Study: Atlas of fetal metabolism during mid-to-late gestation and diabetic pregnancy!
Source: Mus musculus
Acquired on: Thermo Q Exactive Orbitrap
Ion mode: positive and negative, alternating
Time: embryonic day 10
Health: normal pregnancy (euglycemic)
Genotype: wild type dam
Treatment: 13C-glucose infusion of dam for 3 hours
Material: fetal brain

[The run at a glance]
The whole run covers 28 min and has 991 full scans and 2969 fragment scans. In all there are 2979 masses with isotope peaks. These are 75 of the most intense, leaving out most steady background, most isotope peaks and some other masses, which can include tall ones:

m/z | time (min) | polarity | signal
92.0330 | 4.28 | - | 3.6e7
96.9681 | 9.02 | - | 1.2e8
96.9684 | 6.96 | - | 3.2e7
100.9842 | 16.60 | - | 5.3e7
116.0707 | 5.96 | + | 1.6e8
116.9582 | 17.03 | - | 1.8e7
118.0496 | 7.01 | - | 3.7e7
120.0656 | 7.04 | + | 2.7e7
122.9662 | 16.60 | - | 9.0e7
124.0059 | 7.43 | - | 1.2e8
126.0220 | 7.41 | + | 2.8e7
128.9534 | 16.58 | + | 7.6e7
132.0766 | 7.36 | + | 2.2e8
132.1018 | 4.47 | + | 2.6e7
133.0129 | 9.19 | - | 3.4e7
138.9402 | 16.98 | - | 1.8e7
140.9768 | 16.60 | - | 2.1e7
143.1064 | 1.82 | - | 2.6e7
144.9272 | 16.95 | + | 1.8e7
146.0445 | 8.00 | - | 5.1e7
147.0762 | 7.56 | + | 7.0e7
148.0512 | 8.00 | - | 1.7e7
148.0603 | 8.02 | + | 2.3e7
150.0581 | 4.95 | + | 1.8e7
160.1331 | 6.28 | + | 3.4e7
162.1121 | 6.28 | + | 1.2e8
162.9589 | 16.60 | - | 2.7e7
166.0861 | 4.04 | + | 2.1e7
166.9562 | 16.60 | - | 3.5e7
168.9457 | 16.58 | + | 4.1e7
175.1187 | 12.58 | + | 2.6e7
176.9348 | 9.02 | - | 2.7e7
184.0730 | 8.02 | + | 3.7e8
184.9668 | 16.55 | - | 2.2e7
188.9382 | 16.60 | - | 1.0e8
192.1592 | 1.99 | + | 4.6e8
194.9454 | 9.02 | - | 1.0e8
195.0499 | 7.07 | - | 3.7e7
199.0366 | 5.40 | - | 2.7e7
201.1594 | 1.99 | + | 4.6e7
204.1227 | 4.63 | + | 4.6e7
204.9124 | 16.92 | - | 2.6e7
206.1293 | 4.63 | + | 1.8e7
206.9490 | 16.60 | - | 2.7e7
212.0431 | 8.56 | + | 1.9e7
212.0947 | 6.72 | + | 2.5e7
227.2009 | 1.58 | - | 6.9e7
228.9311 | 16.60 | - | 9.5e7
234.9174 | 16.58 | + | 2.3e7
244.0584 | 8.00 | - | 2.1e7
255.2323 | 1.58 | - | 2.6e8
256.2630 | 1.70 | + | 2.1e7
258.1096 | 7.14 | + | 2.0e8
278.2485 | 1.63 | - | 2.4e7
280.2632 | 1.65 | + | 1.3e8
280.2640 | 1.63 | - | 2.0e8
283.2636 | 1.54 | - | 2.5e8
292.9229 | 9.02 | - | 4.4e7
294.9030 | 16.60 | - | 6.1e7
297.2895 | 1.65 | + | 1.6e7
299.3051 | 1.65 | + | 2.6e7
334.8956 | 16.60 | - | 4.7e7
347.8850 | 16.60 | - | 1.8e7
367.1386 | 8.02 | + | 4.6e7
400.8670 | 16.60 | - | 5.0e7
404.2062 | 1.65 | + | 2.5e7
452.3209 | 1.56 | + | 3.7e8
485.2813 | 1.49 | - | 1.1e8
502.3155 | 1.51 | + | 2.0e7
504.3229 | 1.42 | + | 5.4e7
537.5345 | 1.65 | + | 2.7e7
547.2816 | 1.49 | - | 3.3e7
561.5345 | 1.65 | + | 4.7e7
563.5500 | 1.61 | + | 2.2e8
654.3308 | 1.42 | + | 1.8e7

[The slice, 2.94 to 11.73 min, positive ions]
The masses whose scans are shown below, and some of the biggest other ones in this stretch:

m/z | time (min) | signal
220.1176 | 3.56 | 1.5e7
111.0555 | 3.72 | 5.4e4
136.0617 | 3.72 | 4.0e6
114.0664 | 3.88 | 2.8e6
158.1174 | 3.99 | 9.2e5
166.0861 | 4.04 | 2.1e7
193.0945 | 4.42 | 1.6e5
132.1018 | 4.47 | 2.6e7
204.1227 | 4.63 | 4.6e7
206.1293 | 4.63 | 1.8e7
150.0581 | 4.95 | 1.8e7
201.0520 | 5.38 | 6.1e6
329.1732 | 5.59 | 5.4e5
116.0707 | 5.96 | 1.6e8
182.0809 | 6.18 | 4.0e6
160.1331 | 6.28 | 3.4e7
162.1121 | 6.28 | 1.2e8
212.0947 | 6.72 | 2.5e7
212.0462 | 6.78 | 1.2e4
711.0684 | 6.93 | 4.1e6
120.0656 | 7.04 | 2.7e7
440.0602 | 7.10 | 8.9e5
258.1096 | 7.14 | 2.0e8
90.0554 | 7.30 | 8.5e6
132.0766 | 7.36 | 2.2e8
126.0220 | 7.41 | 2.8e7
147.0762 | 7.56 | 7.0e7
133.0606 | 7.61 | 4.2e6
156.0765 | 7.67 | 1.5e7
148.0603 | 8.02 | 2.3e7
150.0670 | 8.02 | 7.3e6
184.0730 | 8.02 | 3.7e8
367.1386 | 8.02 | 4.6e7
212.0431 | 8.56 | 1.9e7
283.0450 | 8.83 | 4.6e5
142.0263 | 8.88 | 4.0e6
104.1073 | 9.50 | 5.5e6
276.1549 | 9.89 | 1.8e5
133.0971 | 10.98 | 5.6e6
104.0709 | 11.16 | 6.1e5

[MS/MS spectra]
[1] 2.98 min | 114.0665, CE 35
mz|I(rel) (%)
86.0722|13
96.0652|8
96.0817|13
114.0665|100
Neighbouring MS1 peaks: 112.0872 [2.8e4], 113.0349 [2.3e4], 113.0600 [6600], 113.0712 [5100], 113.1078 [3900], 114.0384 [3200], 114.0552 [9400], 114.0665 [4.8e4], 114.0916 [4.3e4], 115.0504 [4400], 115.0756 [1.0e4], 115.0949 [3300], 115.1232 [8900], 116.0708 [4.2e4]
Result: Ion formula probably C4H8N3O+. A better scan would help confirm this. The spectrum may be mixed.

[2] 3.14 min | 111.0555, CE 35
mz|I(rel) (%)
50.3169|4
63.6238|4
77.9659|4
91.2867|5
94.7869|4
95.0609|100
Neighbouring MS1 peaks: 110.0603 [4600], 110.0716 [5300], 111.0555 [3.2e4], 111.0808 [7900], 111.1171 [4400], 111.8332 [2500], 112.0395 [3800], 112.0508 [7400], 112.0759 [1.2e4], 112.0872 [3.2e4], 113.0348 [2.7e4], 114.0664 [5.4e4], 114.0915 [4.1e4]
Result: Composition C5H7N2O+; not identified further. A better scan would help confirm this.

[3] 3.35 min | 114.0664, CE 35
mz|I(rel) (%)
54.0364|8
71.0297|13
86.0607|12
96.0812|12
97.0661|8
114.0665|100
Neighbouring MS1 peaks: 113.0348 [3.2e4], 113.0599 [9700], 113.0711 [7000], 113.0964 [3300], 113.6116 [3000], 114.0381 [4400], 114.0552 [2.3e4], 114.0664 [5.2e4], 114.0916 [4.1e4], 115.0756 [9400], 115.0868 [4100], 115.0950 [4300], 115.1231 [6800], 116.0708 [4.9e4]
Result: Composition C4H8N3O+; not identified further. A better scan would help confirm this. The spectrum may be mixed.

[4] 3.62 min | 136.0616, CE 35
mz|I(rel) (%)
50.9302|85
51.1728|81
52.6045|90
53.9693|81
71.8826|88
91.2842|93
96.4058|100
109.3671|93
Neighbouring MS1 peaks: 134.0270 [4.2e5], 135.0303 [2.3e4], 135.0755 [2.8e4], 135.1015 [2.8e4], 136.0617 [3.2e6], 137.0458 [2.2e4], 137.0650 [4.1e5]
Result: Ion formula probably C5H6N5+. Much of the strong signal is not assigned to this ion.

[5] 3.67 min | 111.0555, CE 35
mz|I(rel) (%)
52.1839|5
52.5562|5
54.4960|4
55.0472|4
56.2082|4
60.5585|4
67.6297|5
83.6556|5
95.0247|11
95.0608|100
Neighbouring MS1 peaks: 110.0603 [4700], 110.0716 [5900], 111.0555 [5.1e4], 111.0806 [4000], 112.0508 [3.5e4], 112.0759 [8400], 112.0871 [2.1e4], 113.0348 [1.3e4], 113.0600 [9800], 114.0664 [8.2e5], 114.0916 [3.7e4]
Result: Ion formula probably C5H7N2O+.

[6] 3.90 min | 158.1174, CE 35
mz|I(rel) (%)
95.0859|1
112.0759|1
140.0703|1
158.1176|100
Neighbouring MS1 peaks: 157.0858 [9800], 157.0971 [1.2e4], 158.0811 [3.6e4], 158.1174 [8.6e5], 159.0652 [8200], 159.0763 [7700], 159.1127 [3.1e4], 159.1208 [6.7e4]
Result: Composition C8H16NO2+; not identified further. (p = 1.00).
Assigned peaks: 95.0859: C7H11+; 112.0759: C6H10NO+; 158.1176: precursor

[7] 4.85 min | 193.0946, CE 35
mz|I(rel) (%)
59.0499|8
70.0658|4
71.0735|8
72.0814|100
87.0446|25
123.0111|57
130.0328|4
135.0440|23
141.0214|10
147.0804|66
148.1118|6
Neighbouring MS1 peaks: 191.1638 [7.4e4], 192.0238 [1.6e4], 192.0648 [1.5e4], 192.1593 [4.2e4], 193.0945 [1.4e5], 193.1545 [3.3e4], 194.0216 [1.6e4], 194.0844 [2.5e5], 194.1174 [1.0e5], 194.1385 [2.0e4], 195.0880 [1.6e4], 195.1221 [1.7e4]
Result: Composition C8H14N2NaO2+; not identified further. This ion alone may not settle the call. Much of the strong signal is not assigned to this ion.

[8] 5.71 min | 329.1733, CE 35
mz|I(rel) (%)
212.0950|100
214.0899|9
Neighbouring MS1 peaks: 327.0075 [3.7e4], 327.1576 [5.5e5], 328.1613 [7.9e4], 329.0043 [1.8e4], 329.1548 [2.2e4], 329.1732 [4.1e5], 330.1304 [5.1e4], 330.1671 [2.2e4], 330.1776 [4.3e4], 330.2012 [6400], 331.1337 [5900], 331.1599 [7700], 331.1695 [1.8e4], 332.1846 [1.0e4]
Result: Tentative formulas, best first: C14H26N4O3P+ 0.18.

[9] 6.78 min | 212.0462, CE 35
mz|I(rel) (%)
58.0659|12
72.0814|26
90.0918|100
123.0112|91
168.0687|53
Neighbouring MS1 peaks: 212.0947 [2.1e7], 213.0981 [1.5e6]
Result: Low-mass fragments fit 58.0659 C3H8N+. The spectrum may be mixed.

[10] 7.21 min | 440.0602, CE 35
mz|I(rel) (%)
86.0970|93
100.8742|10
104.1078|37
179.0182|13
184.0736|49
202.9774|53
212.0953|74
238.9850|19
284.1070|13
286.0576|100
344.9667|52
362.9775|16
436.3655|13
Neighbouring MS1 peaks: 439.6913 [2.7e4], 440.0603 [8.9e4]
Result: Low-mass fragments fit 104.1078 C5H14NO+, 86.0970 C5H12N+. Tentative formulas, best first: C13H20N3O10P2+ 0.11.

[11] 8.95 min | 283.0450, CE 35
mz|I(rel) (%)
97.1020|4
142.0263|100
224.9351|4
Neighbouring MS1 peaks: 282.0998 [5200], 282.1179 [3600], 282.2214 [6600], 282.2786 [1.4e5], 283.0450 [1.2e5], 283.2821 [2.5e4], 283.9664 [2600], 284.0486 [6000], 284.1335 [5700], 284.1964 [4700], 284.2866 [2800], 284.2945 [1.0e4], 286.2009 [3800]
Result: Composition C4H17N2O8P2+; not identified further. A better scan would help confirm this. (p = 0.91).
Assigned peaks: 142.0263: C2H9NO4P+

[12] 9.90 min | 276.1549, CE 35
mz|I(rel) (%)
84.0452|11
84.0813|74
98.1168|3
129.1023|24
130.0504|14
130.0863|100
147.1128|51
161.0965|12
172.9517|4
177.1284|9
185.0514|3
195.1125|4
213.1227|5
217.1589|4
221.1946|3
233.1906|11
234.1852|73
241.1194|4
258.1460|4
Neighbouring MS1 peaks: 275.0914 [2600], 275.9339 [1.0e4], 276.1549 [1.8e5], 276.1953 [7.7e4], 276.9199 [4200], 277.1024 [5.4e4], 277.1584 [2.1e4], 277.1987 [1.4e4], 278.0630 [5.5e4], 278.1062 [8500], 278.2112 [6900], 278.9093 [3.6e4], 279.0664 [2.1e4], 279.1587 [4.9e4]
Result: Likely NC(CCCCNC(=O)CCC(N)C(=O)O)C(=O)O or a close isomer (C11H21N3O5, [M+H]+). (p = 0.88).
Assigned peaks: 84.0452: C4H6NO+; 84.0813: C5H10N+; 129.1023: C6H13N2O+; 130.0504: C5H8NO3+; 130.0863: C6H12NO2+; 147.1128: C6H15N2O2+; 213.1227: C10H17N2O3+
Ranked candidates for C11H21N3O5 [M+H]+: NC(CCCCNC(=O)CCC(N)C(=O)O)C(=O)O: 0.21; gamma-Glutamyllysine, NCCCCC(NC(=O)CCC(N)C(=O)O)C(=O)O: 0.20; something else: 0.59

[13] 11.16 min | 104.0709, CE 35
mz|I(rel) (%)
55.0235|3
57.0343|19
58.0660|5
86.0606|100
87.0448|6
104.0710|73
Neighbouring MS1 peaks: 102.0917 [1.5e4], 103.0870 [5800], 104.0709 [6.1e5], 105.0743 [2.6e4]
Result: Tentatively 3-aminoisobutanoic acid, CC(CN)C(=O)O (C4H9NO2, [M+H]+). (p = 0.62).
Assigned peaks: 57.0343: C3H5O+; 58.0660: C3H8N+; 86.0606: C4H8NO+; 87.0448: C4H7O2+; 104.0710: precursor
Ranked candidates for C4H9NO2 [M+H]+: 3-aminoisobutanoic acid, CC(CN)C(=O)O: 0.62; something else: 0.38

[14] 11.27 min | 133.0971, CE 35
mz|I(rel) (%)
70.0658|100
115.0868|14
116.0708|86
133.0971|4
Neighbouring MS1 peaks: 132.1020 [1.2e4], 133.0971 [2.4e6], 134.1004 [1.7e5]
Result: Likely Ornithine, NCCCC(N)C(=O)O (C5H12N2O2, [M+H]+). (p = 0.83).
Assigned peaks: 70.0658: C4H8N+; 115.0868: C5H11N2O+; 116.0708: C5H10NO2+; 133.0971: precursor
Ranked candidates for C5H12N2O2 [M+H]+: Ornithine, NCCCC(N)C(=O)O: 0.83; something else: 0.17

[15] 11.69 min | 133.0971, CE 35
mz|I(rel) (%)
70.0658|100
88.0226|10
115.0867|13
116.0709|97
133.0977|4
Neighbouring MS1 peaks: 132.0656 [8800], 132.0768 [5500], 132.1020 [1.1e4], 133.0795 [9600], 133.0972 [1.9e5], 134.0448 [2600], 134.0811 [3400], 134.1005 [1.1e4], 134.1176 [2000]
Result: Likely Ornithine, NCCCC(N)C(=O)O (C5H12N2O2, [M+H]+). (p = 0.83). Likely class: Carboxylic acids and derivatives.
Assigned peaks: 70.0658: C4H8N+; 115.0867: C5H11N2O+; 116.0709: C5H10NO2+; 133.0977: precursor
Ranked candidates for C5H12N2O2 [M+H]+: Ornithine, NCCCC(N)C(=O)O: 0.83; something else: 0.17

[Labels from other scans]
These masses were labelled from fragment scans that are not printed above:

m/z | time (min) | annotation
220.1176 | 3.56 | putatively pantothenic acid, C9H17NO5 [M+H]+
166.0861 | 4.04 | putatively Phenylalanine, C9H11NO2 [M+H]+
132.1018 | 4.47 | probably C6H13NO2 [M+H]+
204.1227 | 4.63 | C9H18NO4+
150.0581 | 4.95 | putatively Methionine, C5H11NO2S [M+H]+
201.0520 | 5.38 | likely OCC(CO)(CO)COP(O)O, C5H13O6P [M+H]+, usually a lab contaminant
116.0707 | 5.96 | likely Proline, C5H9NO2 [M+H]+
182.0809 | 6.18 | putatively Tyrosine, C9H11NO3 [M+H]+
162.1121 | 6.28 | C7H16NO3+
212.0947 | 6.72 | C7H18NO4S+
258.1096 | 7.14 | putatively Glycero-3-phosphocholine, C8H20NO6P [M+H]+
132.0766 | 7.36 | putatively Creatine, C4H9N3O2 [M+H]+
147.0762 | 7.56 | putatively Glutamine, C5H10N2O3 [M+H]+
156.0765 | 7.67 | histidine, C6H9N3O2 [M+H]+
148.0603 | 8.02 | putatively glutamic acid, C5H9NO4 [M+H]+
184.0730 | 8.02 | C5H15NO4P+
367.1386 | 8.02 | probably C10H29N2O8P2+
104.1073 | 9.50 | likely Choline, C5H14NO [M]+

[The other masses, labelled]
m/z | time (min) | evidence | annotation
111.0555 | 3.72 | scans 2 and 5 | probably C5H7N2O+
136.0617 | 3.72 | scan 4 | tentatively C5H6N5+ (the spectrum may be mixed)
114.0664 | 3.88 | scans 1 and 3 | tentatively C4H8N3O+ (the spectrum may be mixed)
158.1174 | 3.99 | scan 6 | C8H16NO2+
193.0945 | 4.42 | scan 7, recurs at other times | probably C8H14N2NaO2+ (the spectrum may be mixed) (perhaps background, or a peak's tail)
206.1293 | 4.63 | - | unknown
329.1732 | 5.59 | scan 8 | unknown
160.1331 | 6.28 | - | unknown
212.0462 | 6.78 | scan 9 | unknown
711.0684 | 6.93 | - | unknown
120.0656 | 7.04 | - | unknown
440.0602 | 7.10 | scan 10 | unknown
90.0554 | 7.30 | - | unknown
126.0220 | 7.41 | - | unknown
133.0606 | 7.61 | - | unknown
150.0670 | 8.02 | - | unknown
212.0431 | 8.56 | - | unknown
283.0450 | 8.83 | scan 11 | probably C4H17N2O8P2+
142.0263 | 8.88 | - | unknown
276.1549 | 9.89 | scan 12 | likely NC(CCCCNC(=O)CCC(N)C(=O)O)C(=O)O or an isomer, C11H21N3O5 [M+H]+
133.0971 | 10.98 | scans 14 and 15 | likely Ornithine, C5H12N2O2 [M+H]+
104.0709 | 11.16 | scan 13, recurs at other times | tentatively 3-aminoisobutanoic acid, C4H9NO2 [M+H]+ (perhaps background, or a peak's tail)